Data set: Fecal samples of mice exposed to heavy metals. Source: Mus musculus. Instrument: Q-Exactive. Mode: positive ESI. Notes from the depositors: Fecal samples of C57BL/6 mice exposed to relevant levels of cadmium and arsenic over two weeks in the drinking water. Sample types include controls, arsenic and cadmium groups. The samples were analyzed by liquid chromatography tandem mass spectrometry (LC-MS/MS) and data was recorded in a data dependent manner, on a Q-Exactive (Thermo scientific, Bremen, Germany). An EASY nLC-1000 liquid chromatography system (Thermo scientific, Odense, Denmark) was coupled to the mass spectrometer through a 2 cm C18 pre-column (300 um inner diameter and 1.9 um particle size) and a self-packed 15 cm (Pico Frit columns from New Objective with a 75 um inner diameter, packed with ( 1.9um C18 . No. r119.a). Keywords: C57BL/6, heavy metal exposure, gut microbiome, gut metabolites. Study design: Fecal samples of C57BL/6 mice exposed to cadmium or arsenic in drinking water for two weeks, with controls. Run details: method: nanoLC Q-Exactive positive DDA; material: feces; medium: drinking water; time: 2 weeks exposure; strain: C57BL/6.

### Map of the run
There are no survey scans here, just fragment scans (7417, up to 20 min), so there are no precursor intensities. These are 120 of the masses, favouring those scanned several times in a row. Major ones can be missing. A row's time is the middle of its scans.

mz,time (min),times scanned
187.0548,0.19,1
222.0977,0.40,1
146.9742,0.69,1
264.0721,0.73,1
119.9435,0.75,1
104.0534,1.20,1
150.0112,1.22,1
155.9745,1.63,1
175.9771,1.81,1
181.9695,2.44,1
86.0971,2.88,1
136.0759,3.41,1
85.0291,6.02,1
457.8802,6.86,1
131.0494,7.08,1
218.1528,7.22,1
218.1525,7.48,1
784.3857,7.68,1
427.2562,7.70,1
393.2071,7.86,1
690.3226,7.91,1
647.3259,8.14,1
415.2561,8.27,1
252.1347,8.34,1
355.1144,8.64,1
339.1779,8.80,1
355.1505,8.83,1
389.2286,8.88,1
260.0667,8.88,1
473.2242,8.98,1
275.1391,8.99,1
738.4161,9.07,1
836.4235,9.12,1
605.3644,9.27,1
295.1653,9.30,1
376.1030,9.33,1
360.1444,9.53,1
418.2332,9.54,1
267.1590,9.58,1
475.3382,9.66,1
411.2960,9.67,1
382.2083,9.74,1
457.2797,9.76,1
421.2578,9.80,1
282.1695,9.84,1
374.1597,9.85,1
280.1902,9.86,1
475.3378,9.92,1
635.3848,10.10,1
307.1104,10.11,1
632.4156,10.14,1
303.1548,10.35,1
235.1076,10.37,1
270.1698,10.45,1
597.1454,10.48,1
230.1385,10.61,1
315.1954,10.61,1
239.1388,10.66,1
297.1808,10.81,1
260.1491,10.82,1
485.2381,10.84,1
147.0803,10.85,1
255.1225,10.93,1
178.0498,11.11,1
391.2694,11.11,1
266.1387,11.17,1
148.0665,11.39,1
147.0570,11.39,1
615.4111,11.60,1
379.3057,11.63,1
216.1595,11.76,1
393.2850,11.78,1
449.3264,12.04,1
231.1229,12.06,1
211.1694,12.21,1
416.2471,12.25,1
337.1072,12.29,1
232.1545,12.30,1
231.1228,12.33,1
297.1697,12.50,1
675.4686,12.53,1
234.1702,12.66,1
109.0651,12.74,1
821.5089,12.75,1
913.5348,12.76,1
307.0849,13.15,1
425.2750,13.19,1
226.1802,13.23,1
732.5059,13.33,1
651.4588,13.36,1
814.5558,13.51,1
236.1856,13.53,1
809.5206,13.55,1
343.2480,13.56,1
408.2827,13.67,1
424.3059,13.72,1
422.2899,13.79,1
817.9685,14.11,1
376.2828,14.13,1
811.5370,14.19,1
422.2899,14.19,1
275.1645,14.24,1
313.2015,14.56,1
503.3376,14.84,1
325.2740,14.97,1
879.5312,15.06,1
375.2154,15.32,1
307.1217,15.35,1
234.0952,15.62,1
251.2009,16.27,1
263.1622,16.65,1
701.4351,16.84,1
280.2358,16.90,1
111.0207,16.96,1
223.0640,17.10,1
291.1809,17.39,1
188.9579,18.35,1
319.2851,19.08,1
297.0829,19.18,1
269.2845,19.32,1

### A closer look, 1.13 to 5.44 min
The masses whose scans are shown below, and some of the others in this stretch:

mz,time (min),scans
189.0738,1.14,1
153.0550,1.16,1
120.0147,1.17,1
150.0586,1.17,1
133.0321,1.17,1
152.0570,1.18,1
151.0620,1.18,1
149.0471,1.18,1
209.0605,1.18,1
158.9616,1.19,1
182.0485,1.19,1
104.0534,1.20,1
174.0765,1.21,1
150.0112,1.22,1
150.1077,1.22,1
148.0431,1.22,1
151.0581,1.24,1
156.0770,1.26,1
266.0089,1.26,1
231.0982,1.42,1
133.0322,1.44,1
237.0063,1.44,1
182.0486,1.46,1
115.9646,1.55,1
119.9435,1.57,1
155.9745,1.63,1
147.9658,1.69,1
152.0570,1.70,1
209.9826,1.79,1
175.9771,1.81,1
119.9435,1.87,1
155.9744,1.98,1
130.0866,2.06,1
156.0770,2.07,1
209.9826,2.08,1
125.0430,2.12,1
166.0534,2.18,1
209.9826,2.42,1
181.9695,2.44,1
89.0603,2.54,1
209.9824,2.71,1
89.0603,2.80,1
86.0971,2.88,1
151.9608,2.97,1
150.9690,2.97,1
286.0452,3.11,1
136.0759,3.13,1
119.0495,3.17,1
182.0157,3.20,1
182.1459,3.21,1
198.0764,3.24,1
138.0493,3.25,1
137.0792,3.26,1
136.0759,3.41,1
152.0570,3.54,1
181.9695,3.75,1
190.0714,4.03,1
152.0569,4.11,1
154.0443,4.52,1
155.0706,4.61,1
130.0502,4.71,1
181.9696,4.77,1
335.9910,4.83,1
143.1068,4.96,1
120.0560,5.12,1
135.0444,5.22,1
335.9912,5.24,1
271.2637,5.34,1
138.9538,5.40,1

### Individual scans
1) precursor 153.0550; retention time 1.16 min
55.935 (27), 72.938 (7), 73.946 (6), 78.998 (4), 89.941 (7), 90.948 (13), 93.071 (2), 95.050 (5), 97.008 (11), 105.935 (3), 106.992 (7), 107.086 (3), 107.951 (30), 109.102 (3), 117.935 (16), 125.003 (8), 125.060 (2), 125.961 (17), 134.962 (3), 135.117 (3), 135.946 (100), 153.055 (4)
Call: Ion formula C8H9O3+; adduct and structure open. Another ion of the same compound would help confirm this. Some main peaks are unassigned, so the spectrum may be mixed.

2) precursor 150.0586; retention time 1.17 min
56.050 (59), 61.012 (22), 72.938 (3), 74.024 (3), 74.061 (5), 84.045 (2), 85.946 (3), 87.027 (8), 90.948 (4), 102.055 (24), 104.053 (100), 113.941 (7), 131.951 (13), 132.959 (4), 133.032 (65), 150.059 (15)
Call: Neutral formula C5H11NO2S ([M+H]+); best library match Methionine, SMILES OC(=O)C(N)CCSC.
Fragment ions: 56.050: C3H6N+ (C2H6O2S lost) | 61.012: C2H5S+ (C3H7NO2 lost) | 74.024: C2H4NO2+ (C3H8S lost) | 74.061: C3H8NO+ (C2H4OS lost) | 84.045: C4H6NO+ | 87.027: C4H7S+ (CH5NO2 lost) | 102.055: C4H8NO2+ (CH4S lost) | 104.053: C4H10NS+ (CH2O2 lost) | 133.032: C5H9O2S+ (NH3 lost) | 150.059: C5H12NO2S+ precursor

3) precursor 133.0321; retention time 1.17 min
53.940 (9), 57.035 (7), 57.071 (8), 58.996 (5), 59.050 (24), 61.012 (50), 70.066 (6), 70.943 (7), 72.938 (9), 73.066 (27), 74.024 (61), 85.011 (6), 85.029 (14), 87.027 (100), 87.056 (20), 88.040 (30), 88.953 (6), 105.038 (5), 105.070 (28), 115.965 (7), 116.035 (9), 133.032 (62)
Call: Ion formula C5H9O2S+; adduct and structure open. Another ion of the same compound would help confirm this.
Fragment ions: 57.035: C3H5O+ (C2H4OS lost) | 57.071: C4H9+ (CO2S lost) | 58.996: C2H3S+ (C3H6O2 lost) | 59.050: C3H7O+ (C2H2OS lost) | 61.012: C2H5S+ (C3H4O2 lost) | 73.066: C4H9O+ (COS lost) | 85.011: C4H5S+ (CH4O2 lost) | 85.029: C4H5O2+ (CH4S lost) | 87.027: C4H7S+ (CH2O2 lost) | 105.038: C4H9OS+ (CO lost) | 133.032: C5H9O2S+ precursor

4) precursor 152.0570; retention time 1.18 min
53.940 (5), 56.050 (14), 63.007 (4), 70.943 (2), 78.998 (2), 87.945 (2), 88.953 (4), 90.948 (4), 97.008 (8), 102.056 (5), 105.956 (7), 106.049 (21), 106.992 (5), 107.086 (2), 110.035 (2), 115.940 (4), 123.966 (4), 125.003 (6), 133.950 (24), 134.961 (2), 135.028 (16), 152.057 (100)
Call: Ion formula probably C5H6N5O+. The call may need more than this one scan.

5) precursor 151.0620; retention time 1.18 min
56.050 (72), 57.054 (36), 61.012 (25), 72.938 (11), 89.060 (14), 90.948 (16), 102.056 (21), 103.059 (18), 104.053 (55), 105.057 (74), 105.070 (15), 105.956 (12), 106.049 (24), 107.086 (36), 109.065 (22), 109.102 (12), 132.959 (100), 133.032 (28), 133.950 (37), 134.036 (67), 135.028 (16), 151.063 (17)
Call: Ion formula C5H12NO2S+; adduct and structure open. The selected precursor is its M+1 isotope peak.

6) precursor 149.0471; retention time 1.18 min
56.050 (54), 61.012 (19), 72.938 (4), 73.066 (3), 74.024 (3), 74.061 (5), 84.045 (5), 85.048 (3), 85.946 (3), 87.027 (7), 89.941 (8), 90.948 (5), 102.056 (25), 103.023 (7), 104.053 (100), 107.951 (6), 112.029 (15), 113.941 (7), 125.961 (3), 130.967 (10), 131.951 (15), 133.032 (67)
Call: Fragments with one fitting formula: 56.050 C3H6N+.

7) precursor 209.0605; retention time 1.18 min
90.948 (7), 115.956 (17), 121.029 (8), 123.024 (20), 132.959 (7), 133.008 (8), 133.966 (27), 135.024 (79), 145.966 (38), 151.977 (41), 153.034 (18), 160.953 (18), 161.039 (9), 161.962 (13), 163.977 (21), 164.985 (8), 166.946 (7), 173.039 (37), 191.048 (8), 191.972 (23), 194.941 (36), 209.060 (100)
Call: Mass differences fit 2 H2O to 173.039.

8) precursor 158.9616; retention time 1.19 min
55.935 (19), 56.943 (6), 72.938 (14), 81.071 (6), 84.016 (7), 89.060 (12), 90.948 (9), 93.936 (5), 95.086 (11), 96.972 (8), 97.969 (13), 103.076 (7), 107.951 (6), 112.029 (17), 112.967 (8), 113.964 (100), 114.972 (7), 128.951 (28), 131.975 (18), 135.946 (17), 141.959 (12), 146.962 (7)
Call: Likely salt cluster ion.

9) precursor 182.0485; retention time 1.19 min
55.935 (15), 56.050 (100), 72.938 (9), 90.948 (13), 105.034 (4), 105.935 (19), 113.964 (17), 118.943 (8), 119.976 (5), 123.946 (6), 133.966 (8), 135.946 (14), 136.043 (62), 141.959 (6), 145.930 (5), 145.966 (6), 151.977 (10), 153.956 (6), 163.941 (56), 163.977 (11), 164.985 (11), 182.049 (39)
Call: [M+H]+ of C5H11NO4S; a weak lead is methionine sulfone, CS(=O)(=O)CCC(N)C(=O)O or something close to it.
Fragment ions: 56.050: C3H6N+ (C2H6O4S lost) | 119.976: C2H2NO3S+ | 136.043: C4H10NO2S+ (CH2O2 lost) | 182.049: C5H12NO4S+ precursor
Ranked candidates for C5H11NO4S [M+H]+: methionine sulfone, CS(=O)(=O)CCC(N)C(=O)O (0.33) | not listed (0.67)

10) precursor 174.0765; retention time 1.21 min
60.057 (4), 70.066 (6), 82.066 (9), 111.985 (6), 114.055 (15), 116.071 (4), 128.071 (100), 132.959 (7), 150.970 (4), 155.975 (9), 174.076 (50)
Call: C7H12NO4+; most likely C7H11NO4 as [M+H]+. No structure assigned.
Fragment ions: 70.066: C4H8N+ (C3H4O4 lost) | 82.066: C5H8N+ (C2H4O4 lost) | 114.055: C5H8NO2+ (C2H4O2 lost) | 116.071: C5H10NO2+ (C2H2O2 lost) | 128.071: C6H10NO2+ (CH2O2 lost) | 174.076: C7H12NO4+ precursor

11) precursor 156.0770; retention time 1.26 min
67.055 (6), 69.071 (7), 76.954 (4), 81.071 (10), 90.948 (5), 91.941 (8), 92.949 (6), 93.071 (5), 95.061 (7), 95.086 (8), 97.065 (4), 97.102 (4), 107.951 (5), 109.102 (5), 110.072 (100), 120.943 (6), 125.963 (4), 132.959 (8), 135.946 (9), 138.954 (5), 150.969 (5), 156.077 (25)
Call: C6H10N3O2+; most likely C6H9N3O2 as [M+H]+. No structure assigned.
Fragment ions: 67.055: C5H7+ (CH3N3O2 lost) | 69.071: C5H9+ (CHN3O2 lost) | 95.061: C5H7N2+ (CH3NO2 lost) | 110.072: C5H8N3+ (CH2O2 lost) | 156.077: C6H10N3O2+ precursor
Ranked candidates for C6H9N3O2 [M+H]+: histidine, NC(Cc1c[nH]cn1)C(=O)O (0.22) | Cc1ncc(N)n1CC(=O)O (in silico) (0.08) | 2-amino-1,3-diazabicyclo[3.2.0]hept-2-ene-7-carboxylic acid, NC1=NCC2CC(C(=O)O)N12 (0.06) | not listed (0.64)

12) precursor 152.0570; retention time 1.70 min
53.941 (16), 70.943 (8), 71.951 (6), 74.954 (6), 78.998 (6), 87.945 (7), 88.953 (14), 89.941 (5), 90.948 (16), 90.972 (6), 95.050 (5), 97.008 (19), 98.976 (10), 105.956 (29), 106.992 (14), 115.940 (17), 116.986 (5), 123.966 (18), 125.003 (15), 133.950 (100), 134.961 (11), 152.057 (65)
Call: Ion formula probably C5H6N5O+. The call may need more than this one scan. Some main peaks are unassigned, so the spectrum may be mixed.

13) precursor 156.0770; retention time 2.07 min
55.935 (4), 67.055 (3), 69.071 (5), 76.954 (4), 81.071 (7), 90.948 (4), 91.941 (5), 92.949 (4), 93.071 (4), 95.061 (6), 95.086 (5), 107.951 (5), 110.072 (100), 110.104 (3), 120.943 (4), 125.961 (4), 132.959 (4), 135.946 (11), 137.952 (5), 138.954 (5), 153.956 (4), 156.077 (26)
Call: C6H10N3O2+; most likely C6H9N3O2 as [M+H]+. No structure assigned.
Fragment ions: 69.071: C5H9+ (CHN3O2 lost) | 95.061: C5H7N2+ (CH3NO2 lost) | 110.072: C5H8N3+ (CH2O2 lost) | 156.077: C6H10N3O2+ precursor
Ranked candidates for C6H9N3O2 [M+H]+: histidine, NC(Cc1c[nH]cn1)C(=O)O (0.35) | Cc1ncc(N)n1CC(=O)O (in silico) (0.07) | 3-Imidazolyl-alanine, NC(Cc1ncc[nH]1)C(=O)O (0.03) | not listed (0.55)

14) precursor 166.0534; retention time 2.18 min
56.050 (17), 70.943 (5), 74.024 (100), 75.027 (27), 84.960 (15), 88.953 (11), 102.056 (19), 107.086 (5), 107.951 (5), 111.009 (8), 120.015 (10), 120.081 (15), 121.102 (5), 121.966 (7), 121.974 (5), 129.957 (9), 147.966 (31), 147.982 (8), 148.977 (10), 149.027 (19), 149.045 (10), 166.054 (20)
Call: [M+H]+ of C5H11NO3S; best candidate, uncertain: Methionine sulfoxide, C[S+]([O-])CCC(N)C(=O)O.
Fragment ions: 56.050: C3H6N+ (C2H6O3S lost) | 74.024: C2H4NO2+ (C3H8OS lost) | 102.056: C4H8NO2+ (CH4OS lost) | 149.027: C5H9O3S+ (NH3 lost) | 166.054: C5H12NO3S+ precursor
Ranked candidates for C5H11NO3S [M+H]+: Methionine sulfoxide, C[S+]([O-])CCC(N)C(=O)O (0.69) | not listed (0.31)

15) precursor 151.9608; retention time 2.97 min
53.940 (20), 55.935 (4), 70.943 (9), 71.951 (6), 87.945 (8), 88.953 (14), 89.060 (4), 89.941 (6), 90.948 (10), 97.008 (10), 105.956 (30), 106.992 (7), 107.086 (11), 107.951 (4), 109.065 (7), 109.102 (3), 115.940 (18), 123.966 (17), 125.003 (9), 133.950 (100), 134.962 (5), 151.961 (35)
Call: Mass differences fit H2O to 133.950, CO to 123.966, 2 H2O to 115.940, CH2O2 to 105.956.

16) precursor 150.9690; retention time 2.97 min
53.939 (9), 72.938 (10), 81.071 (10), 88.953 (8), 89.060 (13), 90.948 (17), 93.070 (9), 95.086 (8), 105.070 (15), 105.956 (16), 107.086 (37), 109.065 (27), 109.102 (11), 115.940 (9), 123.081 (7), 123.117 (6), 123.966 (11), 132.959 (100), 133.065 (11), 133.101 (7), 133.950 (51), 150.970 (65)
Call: Mass differences fit H2O to 132.959, C2H4O2 to 90.948.

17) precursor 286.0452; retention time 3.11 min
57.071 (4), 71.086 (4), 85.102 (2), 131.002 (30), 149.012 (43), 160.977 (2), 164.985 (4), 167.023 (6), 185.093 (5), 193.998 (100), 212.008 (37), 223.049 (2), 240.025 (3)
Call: Likely metal adduct ion.

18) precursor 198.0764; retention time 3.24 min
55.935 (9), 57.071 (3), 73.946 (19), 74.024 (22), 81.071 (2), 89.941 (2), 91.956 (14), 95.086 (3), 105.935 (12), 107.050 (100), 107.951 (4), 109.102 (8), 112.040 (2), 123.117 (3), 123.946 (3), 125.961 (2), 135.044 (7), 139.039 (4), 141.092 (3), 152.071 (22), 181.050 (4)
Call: Ion formula C9H12NO4+; adduct and structure open.
Fragment ions: 74.024: C2H4NO2+ (C7H8O2 lost) | 107.050: C7H7O+ (C2H5NO3 lost) | 135.044: C8H7O2+ (CH5NO2 lost) | 152.071: C8H10NO2+ (CH2O2 lost) | 181.050: C9H9O4+ (NH3 lost)

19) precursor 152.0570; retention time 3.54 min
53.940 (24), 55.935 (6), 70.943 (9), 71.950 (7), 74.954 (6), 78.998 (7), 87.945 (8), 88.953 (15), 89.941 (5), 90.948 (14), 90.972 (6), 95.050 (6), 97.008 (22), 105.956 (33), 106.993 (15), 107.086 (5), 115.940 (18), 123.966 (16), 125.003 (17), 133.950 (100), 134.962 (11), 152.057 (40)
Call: Ion formula probably C5H6N5O+. The call may need more than this one scan. Some main peaks are unassigned, so the spectrum may be mixed.

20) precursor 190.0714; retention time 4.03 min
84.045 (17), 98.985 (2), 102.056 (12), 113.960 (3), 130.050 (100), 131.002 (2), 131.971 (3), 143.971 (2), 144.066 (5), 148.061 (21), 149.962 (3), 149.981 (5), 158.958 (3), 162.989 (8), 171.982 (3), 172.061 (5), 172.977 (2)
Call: C7H12NO5+; most likely C7H11NO5 as [M+H]+. No structure assigned.
Fragment ions: 84.045: C4H6NO+ (C3H6O4 lost) | 102.056: C4H8NO2+ (C3H4O3 lost) | 130.050: C5H8NO3+ (C2H4O2 lost) | 144.066: C6H10NO3+ (CH2O2 lost) | 148.061: C5H10NO4+ (C2H2O lost) | 172.061: C7H10NO4+ (H2O lost)
Ranked candidates for C7H11NO5 [M+H]+: N-acetyl-dl-glutamic acid, CC(=O)NC(CCC(=O)O)C(=O)O (0.34) | not listed (0.66)

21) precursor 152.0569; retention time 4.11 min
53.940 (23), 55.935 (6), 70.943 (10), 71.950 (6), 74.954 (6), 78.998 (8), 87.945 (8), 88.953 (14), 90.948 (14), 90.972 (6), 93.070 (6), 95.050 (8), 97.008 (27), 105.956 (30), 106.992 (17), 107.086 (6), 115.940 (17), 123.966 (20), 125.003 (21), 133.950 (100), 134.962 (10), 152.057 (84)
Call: Ion formula probably C5H6N5O+. The call may need more than this one scan. Some main peaks are unassigned, so the spectrum may be mixed.

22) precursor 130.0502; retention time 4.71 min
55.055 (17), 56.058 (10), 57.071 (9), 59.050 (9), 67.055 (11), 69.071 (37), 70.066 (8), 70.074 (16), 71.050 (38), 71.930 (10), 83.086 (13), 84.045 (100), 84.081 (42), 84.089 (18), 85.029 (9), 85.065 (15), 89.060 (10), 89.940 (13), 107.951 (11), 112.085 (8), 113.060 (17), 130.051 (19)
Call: Ion formula C5H8NO3+; adduct and structure open.

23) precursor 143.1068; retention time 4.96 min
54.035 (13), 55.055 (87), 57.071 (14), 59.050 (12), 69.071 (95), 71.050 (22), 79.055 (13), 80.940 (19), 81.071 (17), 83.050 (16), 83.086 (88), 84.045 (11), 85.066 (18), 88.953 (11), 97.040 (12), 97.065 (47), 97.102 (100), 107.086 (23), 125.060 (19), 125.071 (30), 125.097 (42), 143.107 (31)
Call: C8H15O2+; most likely C8H14O2 as [M+H]+. No structure assigned.
Fragment ions: 55.055: C4H7+ (C4H8O2 lost) | 57.071: C4H9+ (C4H6O2 lost) | 59.050: C3H7O+ (C5H8O lost) | 69.071: C5H9+ (C3H6O2 lost) | 71.050: C4H7O+ (C4H8O lost) | 79.055: C6H7+ | 81.071: C6H9+ (C2H6O2 lost) | 83.050: C5H7O+ (C3H8O lost) | 83.086: C6H11+ (C2H4O2 lost) | 85.066: C5H9O+ (C3H6O lost) | 97.065: C6H9O+ (C2H6O lost) | 97.102: C7H13+ (CH2O2 lost) | 107.086: C8H11+ (2 H2O lost) | 125.097: C8H13O+ (H2O lost) | 143.107: C8H15O2+ precursor

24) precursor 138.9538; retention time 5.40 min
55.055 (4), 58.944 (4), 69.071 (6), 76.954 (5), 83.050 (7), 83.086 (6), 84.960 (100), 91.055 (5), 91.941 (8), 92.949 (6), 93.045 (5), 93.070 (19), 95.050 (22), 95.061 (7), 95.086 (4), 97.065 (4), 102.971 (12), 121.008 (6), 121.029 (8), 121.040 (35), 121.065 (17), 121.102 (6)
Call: Unassigned.

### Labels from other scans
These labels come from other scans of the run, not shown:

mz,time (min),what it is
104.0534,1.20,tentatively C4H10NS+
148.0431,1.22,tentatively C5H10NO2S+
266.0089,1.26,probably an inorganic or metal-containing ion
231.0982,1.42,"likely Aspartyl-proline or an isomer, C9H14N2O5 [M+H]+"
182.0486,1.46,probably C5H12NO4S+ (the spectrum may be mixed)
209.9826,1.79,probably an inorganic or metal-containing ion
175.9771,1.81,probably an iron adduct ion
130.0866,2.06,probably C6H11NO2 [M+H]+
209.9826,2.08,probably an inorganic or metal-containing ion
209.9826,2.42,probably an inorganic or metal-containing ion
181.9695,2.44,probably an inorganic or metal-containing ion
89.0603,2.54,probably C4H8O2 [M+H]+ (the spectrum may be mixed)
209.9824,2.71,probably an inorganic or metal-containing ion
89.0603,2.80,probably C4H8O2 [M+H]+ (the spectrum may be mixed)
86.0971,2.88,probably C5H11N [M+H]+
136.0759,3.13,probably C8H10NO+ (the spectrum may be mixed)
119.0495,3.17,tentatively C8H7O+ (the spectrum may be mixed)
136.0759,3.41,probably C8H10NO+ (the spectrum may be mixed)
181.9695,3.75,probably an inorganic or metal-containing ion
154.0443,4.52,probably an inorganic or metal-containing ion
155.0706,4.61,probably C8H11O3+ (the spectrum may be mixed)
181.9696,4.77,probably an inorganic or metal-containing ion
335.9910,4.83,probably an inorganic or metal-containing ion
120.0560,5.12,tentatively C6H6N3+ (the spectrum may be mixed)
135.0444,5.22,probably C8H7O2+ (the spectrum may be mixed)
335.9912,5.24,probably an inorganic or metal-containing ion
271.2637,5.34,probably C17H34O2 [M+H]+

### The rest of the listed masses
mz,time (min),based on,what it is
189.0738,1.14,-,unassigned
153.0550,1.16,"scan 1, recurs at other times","probably C8H9O3+ (the spectrum may be mixed) (perhaps background, or a peak's tail)"
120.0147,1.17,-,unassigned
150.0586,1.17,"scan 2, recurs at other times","putatively Methionine, C5H11NO2S [M+H]+ (perhaps background, or a peak's tail)"
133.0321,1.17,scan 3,probably C5H9O2S+
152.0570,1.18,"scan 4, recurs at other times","tentatively C5H6N5O+ (perhaps background, or a peak's tail)"
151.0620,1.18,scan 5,perhaps an isotope peak of C5H12NO2S+
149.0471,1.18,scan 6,unassigned
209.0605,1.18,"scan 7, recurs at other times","unassigned (perhaps background, or a peak's tail)"
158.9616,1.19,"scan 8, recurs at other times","probably a salt cluster ion (perhaps background, or a peak's tail)"
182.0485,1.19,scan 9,"tentatively methionine sulfone or an isomer, C5H11NO4S [M+H]+"
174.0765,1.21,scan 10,probably C7H11NO4 [M+H]+
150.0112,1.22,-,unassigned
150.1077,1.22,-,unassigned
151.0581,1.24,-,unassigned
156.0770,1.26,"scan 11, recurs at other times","probably C6H9N3O2 [M+H]+ (perhaps background, or a peak's tail)"
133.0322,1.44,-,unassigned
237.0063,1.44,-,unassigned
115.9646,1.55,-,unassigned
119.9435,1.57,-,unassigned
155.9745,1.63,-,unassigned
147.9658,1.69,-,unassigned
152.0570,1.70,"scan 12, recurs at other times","tentatively C5H6N5O+ (the spectrum may be mixed) (perhaps background, or a peak's tail)"
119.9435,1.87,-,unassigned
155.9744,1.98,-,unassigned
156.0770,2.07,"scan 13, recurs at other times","probably C6H9N3O2 [M+H]+ (perhaps background, or a peak's tail)"
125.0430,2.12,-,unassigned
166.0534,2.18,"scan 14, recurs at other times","tentatively Methionine sulfoxide, C5H11NO3S [M+H]+ (perhaps background, or a peak's tail)"
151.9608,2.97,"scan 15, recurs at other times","unassigned (perhaps background, or a peak's tail)"
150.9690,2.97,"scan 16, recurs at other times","unassigned (perhaps background, or a peak's tail)"
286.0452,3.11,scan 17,probably a metal adduct ion
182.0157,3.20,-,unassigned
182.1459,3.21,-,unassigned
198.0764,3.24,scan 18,C9H12NO4+
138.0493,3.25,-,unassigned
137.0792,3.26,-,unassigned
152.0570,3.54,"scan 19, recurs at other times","tentatively C5H6N5O+ (the spectrum may be mixed) (perhaps background, or a peak's tail)"
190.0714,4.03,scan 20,probably C7H11NO5 [M+H]+
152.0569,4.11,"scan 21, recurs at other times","tentatively C5H6N5O+ (the spectrum may be mixed) (perhaps background, or a peak's tail)"
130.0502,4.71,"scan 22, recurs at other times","probably C5H8NO3+ (perhaps background, or a peak's tail)"
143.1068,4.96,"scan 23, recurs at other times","probably C8H14O2 [M+H]+ (perhaps background, or a peak's tail)"
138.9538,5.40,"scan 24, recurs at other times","unassigned (perhaps background, or a peak's tail)"